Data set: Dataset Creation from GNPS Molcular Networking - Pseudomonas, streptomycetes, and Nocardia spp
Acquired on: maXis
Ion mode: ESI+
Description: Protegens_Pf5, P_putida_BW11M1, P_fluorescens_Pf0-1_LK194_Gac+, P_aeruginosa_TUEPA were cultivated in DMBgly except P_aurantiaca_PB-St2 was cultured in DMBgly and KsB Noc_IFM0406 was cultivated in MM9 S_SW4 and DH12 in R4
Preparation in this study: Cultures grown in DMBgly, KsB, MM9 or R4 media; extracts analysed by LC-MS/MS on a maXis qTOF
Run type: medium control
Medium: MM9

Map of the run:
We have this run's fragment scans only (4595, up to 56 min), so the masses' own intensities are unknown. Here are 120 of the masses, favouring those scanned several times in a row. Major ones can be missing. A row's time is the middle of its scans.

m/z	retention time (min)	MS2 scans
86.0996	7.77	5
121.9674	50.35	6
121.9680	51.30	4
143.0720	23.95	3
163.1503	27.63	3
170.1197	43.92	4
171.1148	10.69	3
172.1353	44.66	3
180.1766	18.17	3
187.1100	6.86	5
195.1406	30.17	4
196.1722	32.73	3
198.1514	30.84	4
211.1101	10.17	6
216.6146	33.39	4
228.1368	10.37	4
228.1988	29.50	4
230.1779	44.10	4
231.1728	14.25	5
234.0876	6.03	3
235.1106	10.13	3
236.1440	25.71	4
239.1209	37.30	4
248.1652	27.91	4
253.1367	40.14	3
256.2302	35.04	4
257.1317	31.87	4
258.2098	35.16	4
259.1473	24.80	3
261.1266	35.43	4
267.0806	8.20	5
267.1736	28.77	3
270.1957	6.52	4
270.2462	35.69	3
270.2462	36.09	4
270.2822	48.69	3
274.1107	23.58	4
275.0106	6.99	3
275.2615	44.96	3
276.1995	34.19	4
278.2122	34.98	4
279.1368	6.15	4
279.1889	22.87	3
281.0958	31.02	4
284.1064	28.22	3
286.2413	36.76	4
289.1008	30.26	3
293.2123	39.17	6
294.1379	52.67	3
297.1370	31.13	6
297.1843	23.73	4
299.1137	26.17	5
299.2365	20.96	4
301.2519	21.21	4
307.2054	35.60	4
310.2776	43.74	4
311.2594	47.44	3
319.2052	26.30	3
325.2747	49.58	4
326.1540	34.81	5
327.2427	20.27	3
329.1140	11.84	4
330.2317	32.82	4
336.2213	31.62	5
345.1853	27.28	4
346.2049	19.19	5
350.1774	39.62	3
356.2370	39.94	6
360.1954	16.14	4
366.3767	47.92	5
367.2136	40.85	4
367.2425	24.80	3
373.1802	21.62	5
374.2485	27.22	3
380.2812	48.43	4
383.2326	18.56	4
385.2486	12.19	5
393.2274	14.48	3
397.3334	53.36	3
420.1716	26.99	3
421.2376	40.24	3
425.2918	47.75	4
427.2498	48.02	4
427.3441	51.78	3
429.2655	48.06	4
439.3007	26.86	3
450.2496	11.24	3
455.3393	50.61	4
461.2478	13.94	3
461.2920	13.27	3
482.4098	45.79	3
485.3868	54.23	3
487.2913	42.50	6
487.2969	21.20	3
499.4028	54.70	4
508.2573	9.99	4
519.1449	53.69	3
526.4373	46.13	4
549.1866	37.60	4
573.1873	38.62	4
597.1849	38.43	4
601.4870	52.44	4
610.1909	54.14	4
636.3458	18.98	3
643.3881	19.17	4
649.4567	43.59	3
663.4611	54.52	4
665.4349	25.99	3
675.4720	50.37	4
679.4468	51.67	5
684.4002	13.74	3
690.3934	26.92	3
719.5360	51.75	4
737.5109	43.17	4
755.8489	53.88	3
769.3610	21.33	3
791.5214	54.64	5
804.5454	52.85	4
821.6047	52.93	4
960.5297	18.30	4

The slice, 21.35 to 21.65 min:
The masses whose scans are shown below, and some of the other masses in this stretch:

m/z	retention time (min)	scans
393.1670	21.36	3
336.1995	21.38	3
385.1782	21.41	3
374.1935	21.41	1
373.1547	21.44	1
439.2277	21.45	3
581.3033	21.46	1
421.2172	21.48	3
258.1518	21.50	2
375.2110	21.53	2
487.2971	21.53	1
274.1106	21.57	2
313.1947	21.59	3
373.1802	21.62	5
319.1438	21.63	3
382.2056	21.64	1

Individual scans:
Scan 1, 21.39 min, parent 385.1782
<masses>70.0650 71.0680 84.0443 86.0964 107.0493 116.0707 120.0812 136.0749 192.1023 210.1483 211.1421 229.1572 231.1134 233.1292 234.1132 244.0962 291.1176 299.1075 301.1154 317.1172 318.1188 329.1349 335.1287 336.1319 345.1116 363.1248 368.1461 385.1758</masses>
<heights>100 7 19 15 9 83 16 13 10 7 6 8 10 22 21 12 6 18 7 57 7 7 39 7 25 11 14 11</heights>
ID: Low-mass fragments fit 120.0812 C8H10N+, 116.0707 C5H10NO2+, 107.0493 C7H7O+, 86.0964 C5H12N+, 84.0443 C4H6NO+, 70.0650 C4H8N+. No formula scored well. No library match.

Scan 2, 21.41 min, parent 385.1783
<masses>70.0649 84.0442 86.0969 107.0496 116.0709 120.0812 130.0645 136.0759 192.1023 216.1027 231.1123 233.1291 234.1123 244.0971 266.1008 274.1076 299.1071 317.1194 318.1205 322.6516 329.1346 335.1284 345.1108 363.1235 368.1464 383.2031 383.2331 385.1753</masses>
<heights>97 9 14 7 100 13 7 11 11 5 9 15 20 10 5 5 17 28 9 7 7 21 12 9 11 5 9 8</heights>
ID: Low-mass fragments fit 136.0759 C8H10NO+, 120.0812 C8H10N+, 116.0709 C5H10NO2+, 107.0496 C7H7O+, 86.0969 C5H12N+, 84.0442 C4H6NO+, 70.0649 C4H8N+. No formula scored well. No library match.

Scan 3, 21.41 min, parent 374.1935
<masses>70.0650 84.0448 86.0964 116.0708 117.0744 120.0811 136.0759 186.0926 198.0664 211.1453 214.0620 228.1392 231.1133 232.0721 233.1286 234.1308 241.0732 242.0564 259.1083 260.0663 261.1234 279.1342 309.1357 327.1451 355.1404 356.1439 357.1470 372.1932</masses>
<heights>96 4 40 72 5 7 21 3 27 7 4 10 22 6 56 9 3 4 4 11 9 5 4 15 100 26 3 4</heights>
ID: Low-mass fragments fit 136.0759 C8H10NO+, 120.0811 C8H10N+, 116.0708 C5H10NO2+, 86.0964 C5H12N+, 70.0650 C4H8N+. No formula scored well. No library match.

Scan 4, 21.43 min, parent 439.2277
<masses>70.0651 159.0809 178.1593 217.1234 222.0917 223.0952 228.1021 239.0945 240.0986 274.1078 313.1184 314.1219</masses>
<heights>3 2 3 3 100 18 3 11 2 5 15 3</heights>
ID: Best ion formula, uncertain: C25H31N2O5+. (p = 0.81).
Annotated peaks: 222.0917: C15H12NO+; 239.0945: C15H13NO2+•; 274.1078: C15H16NO4+; 313.1184: C17H17N2O4+

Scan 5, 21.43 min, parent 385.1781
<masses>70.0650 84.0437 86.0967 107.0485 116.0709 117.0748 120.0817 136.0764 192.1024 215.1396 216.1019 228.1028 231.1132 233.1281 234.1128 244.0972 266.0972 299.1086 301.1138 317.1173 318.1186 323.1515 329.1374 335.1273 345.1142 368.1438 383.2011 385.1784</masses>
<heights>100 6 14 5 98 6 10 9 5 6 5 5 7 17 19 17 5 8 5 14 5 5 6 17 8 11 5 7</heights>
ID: Low-mass fragments fit 136.0764 C8H10NO+, 116.0709 C5H10NO2+, 86.0967 C5H12N+, 70.0650 C4H8N+. No formula scored well. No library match.

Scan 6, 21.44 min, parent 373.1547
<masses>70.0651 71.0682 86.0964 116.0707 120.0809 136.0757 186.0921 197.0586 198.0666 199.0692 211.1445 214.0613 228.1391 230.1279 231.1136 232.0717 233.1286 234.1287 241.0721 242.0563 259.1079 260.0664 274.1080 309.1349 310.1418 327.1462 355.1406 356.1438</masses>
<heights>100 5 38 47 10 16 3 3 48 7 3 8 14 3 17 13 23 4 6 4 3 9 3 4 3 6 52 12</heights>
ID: Best ion formula, uncertain: C18H21N4O5+. (p = 0.66). Class: Carboxylic acids and derivatives.
Annotated peaks: 70.0651: C4H8N+; 86.0964: C5H12N+; 116.0707: C5H10NO2+; 120.0809: C8H10N+; 136.0757: C8H10NO+; 198.0666: C11H8N3O+; 214.0613: C11H8N3O2+; 228.1391: C15H18NO+; 231.1136: C13H15N2O2+; 232.0717: C11H10N3O3+; 233.1286: C13H17N2O2+; 241.0721: C12H9N4O2+; 260.0664: C12H10N3O4+; 327.1462: C17H19N4O3+ loss of CH2O2; 355.1406: C18H19N4O4+ loss of H2O

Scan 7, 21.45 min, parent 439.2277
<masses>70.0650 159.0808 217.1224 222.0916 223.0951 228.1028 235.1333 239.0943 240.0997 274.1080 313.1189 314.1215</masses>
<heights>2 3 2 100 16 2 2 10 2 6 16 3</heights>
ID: Best ion formula, uncertain: C25H31N2O5+. (p = 0.81).
Annotated peaks: 222.0916: C15H12NO+; 239.0943: C15H13NO2+•; 274.1080: C15H16NO4+; 313.1189: C17H17N2O4+

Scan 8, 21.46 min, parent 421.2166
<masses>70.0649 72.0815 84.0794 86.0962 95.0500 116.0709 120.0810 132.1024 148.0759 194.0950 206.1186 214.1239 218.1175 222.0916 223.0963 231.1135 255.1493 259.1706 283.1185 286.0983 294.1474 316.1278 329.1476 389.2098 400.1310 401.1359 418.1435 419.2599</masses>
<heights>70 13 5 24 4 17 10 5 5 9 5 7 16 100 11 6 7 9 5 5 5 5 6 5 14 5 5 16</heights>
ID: Best ion formula, uncertain: C25H29N2O4+. (p = 0.57).
Structure candidates for C25H28N2O4 [M+H]+, most likely first: COc1ccccc1OCCN(C)CC(O)COc1cccc2[nH]c3ccccc3c12, p=0.09; CN(CCCOc1ccccc1O)CC(O)COc1cccc2[nH]c3ccccc3c12 (in silico), p=0.08; other, p=0.83
Annotated peaks: 70.0649: C4H8N+; 72.0815: C4H10N+; 86.0962: C5H12N+; 95.0500: C6H7O+; 116.0709: C5H10NO2+; 120.0810: C8H10N+; 132.1024: C6H14NO2+; 148.0759: C9H10NO+; 206.1186: C12H16NO2+; 218.1175: C13H16NO2+; 222.0916: C15H12NO+; 231.1135: C13H15N2O2+; 255.1493: C16H19N2O+; 259.1706: C17H23O2+

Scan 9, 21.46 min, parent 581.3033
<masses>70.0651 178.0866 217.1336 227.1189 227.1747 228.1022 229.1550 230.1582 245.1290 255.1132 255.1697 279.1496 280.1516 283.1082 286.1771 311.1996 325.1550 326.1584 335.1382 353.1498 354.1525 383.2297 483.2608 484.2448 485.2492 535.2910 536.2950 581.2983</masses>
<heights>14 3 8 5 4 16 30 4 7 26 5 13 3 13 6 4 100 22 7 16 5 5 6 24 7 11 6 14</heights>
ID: Best ion formula, uncertain: C31H41N4O7+. (p = 0.67).
Annotated peaks: 70.0651: C4H8N+; 217.1336: C13H17N2O+; 227.1189: C14H15N2O+; 228.1022: C14H14NO2+; 229.1550: C11H21N2O3+; 245.1290: C14H17N2O2+; 255.1132: C15H15N2O2+; 255.1697: C13H23N2O3+; 279.1496: C18H19N2O+; 283.1082: C16H15N2O3+; 286.1771: C13H24N3O4+; 325.1550: C19H21N2O3+; 335.1382: C20H19N2O3+; 353.1498: C20H21N2O4+; 383.2297: C18H31N4O5+; 483.2608: C26H35N4O5+ loss of C5H6O2; 484.2448: C26H34N3O6+ loss of C5H7NO; 535.2910: C30H39N4O5+ loss of CH2O2; 581.2983: C31H41N4O7+ precursor

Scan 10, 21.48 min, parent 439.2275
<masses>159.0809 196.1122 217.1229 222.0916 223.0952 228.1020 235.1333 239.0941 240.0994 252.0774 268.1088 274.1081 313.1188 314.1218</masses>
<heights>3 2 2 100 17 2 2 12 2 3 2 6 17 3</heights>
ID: Best ion formula, uncertain: C25H31N2O5+. (p = 0.81).
Annotated peaks: 222.0916: C15H12NO+; 239.0941: C15H13NO2+•; 274.1081: C15H16NO4+; 313.1188: C17H17N2O4+

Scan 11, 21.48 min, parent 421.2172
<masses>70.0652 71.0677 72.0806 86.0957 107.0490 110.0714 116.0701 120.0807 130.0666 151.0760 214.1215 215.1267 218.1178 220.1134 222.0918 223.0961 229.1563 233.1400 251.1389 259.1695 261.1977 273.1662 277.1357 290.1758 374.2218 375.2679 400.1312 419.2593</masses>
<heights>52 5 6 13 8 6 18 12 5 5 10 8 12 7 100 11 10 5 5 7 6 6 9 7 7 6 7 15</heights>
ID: Best ion formula, uncertain: C25H29N2O4+. This ion alone may not settle the call. (p = 0.59).
Annotated peaks: 70.0652: C4H8N+; 72.0806: C4H10N+; 86.0957: C5H12N+; 107.0490: C7H7O+; 116.0701: C5H10NO2+; 120.0807: C8H10N+; 151.0760: C9H11O2+; 218.1178: C13H16NO2+; 222.0918: C15H12NO+; 251.1389: C13H19N2O3+; 259.1695: C17H23O2+; 290.1758: C17H24NO3+

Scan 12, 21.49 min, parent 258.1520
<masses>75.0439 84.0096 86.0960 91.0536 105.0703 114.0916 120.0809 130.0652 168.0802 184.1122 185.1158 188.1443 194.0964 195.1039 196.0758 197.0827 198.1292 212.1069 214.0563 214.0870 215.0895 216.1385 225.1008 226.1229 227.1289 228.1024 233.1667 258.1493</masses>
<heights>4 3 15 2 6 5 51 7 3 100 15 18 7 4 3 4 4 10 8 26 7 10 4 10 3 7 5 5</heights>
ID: C16H20NO2+; most likely C16H19NO2 as [M+H]+. No structure assigned. (p = 0.78).
Annotated peaks: 75.0439: C3H7O2+; 86.0960: C5H12N+; 105.0703: C8H9+; 114.0916: C6H12NO+; 120.0809: C8H10N+; 130.0652: C9H8N+; 184.1122: C13H14N+ loss of C3H6O2; 188.1443: C13H18N+ loss of C3H2O2; 194.0964: C14H12N+; 212.1069: C14H14NO+ loss of C2H6O; 214.0870: C13H12NO2+ loss of C3H8; 216.1385: C14H18NO+ loss of C2H2O; 226.1229: C15H16NO+ loss of CH4O; 228.1024: C14H14NO2+ loss of C2H6; 258.1493: C16H20NO2+ precursor

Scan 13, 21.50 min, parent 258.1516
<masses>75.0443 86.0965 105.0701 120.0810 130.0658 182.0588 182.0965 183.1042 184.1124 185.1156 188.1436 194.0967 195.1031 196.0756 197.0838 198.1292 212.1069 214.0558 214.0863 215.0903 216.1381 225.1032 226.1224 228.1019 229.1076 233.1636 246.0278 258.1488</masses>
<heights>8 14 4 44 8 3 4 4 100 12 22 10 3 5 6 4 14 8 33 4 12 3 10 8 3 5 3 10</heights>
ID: C16H20NO2+; most likely C16H19NO2 as [M+H]+. No structure assigned. (p = 0.78).
Annotated peaks: 75.0443: C3H7O2+; 86.0965: C5H12N+; 120.0810: C8H10N+; 130.0658: C9H8N+; 184.1124: C13H14N+ loss of C3H6O2; 188.1436: C13H18N+ loss of C3H2O2; 194.0967: C14H12N+; 196.0756: C13H10NO+; 212.1069: C14H14NO+ loss of C2H6O; 214.0863: C13H12NO2+ loss of C3H8; 216.1381: C14H18NO+ loss of C2H2O; 226.1224: C15H16NO+ loss of CH4O; 228.1019: C14H14NO2+ loss of C2H6; 258.1488: C16H20NO2+ precursor

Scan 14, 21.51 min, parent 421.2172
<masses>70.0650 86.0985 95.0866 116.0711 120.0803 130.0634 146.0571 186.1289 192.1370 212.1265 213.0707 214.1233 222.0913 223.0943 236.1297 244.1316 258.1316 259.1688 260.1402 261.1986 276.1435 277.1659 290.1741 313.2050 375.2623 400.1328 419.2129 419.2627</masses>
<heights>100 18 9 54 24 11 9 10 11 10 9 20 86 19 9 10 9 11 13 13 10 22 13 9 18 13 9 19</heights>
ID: Best ion formula, uncertain: C25H29N2O4+. This ion alone may not settle the call. (p = 0.53).
Annotated peaks: 70.0650: C4H8N+; 116.0711: C5H10NO2+; 120.0803: C8H10N+; 186.1289: C13H16N+; 213.0707: C17H9+; 214.1233: C14H16NO+; 222.0913: C15H12NO+; 259.1688: C17H23O2+; 260.1402: C16H20O3+•

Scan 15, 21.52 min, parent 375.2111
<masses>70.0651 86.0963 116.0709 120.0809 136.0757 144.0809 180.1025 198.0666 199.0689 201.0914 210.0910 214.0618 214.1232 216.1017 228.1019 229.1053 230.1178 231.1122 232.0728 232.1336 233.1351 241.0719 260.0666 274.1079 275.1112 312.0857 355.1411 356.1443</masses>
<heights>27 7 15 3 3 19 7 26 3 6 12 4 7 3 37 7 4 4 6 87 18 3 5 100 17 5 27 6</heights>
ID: Low-mass fragments fit 144.0809 C10H10N+, 116.0709 C5H10NO2+, 86.0963 C5H12N+, 70.0651 C4H8N+. No formula scored well. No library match.

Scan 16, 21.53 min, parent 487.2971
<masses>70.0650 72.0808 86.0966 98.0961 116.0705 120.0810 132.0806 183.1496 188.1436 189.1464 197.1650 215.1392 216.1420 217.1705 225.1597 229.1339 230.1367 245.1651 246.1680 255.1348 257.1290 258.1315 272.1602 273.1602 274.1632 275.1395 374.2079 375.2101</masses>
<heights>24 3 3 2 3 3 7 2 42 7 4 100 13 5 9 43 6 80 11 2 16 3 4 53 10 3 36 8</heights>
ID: C26H39N4O5+; most likely C26H38N4O5 as [M+H]+. No structure assigned. This scan alone may not settle the call. (p = 0.72).
Annotated peaks: 70.0650: C4H8N+; 132.0806: C9H10N+; 188.1436: C13H18N+; 215.1392: C10H19N2O3+; 217.1705: C14H21N2+; 225.1597: C12H21N2O2+; 229.1339: C14H17N2O+; 245.1651: C15H21N2O+; 257.1290: C15H17N2O2+; 273.1602: C16H21N2O2+; 374.2079: C20H28N3O4+

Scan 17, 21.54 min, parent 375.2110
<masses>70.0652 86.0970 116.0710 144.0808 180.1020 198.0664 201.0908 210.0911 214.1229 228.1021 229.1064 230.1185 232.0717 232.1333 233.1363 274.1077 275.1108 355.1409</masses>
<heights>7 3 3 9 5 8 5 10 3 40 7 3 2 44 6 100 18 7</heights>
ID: Low-mass fragments fit 144.0808 C10H10N+, 70.0652 C4H8N+. No formula scored well. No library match.

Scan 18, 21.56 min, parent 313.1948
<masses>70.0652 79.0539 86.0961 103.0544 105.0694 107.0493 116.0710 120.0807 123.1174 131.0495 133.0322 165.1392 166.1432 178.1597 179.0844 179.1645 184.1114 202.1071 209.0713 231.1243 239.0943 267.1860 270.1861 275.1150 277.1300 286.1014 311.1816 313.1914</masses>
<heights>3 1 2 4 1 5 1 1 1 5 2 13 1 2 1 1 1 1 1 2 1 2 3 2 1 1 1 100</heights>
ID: Best ion formula, uncertain: C19H25N2O2+. (p = 0.81).
Annotated peaks: 70.0652: C4H8N+; 79.0539: C6H7+; 86.0961: C5H12N+; 103.0544: C8H7+; 105.0694: C8H9+; 107.0493: C7H7O+; 116.0710: C5H10NO2+; 120.0807: C8H10N+; 123.1174: C9H15+; 131.0495: C9H7O+; 165.1392: C10H17N2+; 178.1597: C12H20N+; 184.1114: C13H14N+; 267.1860: C18H23N2+ loss of CH2O2; 270.1861: C18H24NO+ loss of HNCO; 313.1914: C19H25N2O2+ precursor

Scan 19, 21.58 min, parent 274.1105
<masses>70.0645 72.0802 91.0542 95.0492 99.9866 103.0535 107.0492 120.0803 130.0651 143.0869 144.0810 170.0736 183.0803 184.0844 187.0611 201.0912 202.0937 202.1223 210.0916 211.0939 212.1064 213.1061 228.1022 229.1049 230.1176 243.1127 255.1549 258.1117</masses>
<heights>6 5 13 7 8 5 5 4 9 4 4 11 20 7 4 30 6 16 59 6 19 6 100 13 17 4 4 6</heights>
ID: Ion formula C15H16NO4+; adduct and structure open. (p = 0.94).
Annotated peaks: 70.0645: C4H8N+; 72.0802: C4H10N+; 91.0542: C7H7+; 95.0492: C6H7O+; 103.0535: C8H7+; 107.0492: C7H7O+; 120.0803: C8H10N+; 130.0651: C9H8N+; 144.0810: C10H10N+; 170.0736: C12H10O+•; 183.0803: C13H11O+ loss of C2H5NO3; 201.0912: C13H13O2+ loss of C2H3NO2; 202.1223: C13H16NO+ loss of C2O3; 210.0916: C14H12NO+ loss of CH2O2 + H2O; 212.1064: C14H14NO+ loss of CH2O3; 228.1022: C14H14NO2+ loss of CH2O2; 230.1176: C14H16NO2+ loss of CO2

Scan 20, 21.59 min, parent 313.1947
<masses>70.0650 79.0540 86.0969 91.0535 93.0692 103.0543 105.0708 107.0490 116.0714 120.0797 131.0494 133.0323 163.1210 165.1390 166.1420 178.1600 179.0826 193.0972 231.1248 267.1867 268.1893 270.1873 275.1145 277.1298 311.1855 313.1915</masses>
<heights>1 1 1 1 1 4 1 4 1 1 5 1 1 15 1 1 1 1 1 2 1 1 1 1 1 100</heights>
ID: Best ion formula, uncertain: C19H25N2O2+. (p = 0.81).
Annotated peaks: 70.0650: C4H8N+; 79.0540: C6H7+; 86.0969: C5H12N+; 93.0692: C7H9+; 103.0543: C8H7+; 105.0708: C8H9+; 107.0490: C7H7O+; 116.0714: C5H10NO2+; 131.0494: C9H7O+; 165.1390: C10H17N2+; 178.1600: C12H20N+; 179.0826: C9H11N2O2+; 193.0972: C10H13N2O2+; 231.1248: C14H17NO2+•; 267.1867: C18H23N2+ loss of CH2O2

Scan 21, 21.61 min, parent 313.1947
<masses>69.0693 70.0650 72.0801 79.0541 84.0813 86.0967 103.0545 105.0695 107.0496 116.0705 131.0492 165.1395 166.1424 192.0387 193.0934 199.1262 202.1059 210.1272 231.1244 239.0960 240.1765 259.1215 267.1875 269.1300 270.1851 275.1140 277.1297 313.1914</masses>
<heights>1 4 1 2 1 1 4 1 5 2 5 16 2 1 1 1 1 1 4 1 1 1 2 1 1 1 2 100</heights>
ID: Best ion formula, uncertain: C19H25N2O2+. (p = 0.81).
Annotated peaks: 69.0693: C5H9+; 70.0650: C4H8N+; 79.0541: C6H7+; 84.0813: C5H10N+; 86.0967: C5H12N+; 103.0545: C8H7+; 105.0695: C8H9+; 107.0496: C7H7O+; 116.0705: C5H10NO2+; 131.0492: C9H7O+; 165.1395: C10H17N2+; 270.1851: C18H24NO+ loss of HNCO; 313.1914: C19H25N2O2+ precursor

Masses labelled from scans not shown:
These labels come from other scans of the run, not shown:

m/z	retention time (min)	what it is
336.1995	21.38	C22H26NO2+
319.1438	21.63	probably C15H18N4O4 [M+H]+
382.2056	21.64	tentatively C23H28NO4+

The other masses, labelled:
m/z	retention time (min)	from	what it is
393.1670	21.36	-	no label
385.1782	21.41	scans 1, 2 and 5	no label
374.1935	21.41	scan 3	no label
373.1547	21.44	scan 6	tentatively C18H21N4O5+
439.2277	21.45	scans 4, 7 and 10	tentatively C25H31N2O5+
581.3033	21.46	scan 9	tentatively C31H41N4O7+
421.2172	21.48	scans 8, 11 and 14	tentatively C25H29N2O4+
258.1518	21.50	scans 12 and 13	probably C16H19NO2 [M+H]+
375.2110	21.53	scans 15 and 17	no label
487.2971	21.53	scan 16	probably C26H38N4O5 [M+H]+
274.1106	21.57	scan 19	C15H16NO4+
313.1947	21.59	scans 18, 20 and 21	tentatively C19H25N2O2+
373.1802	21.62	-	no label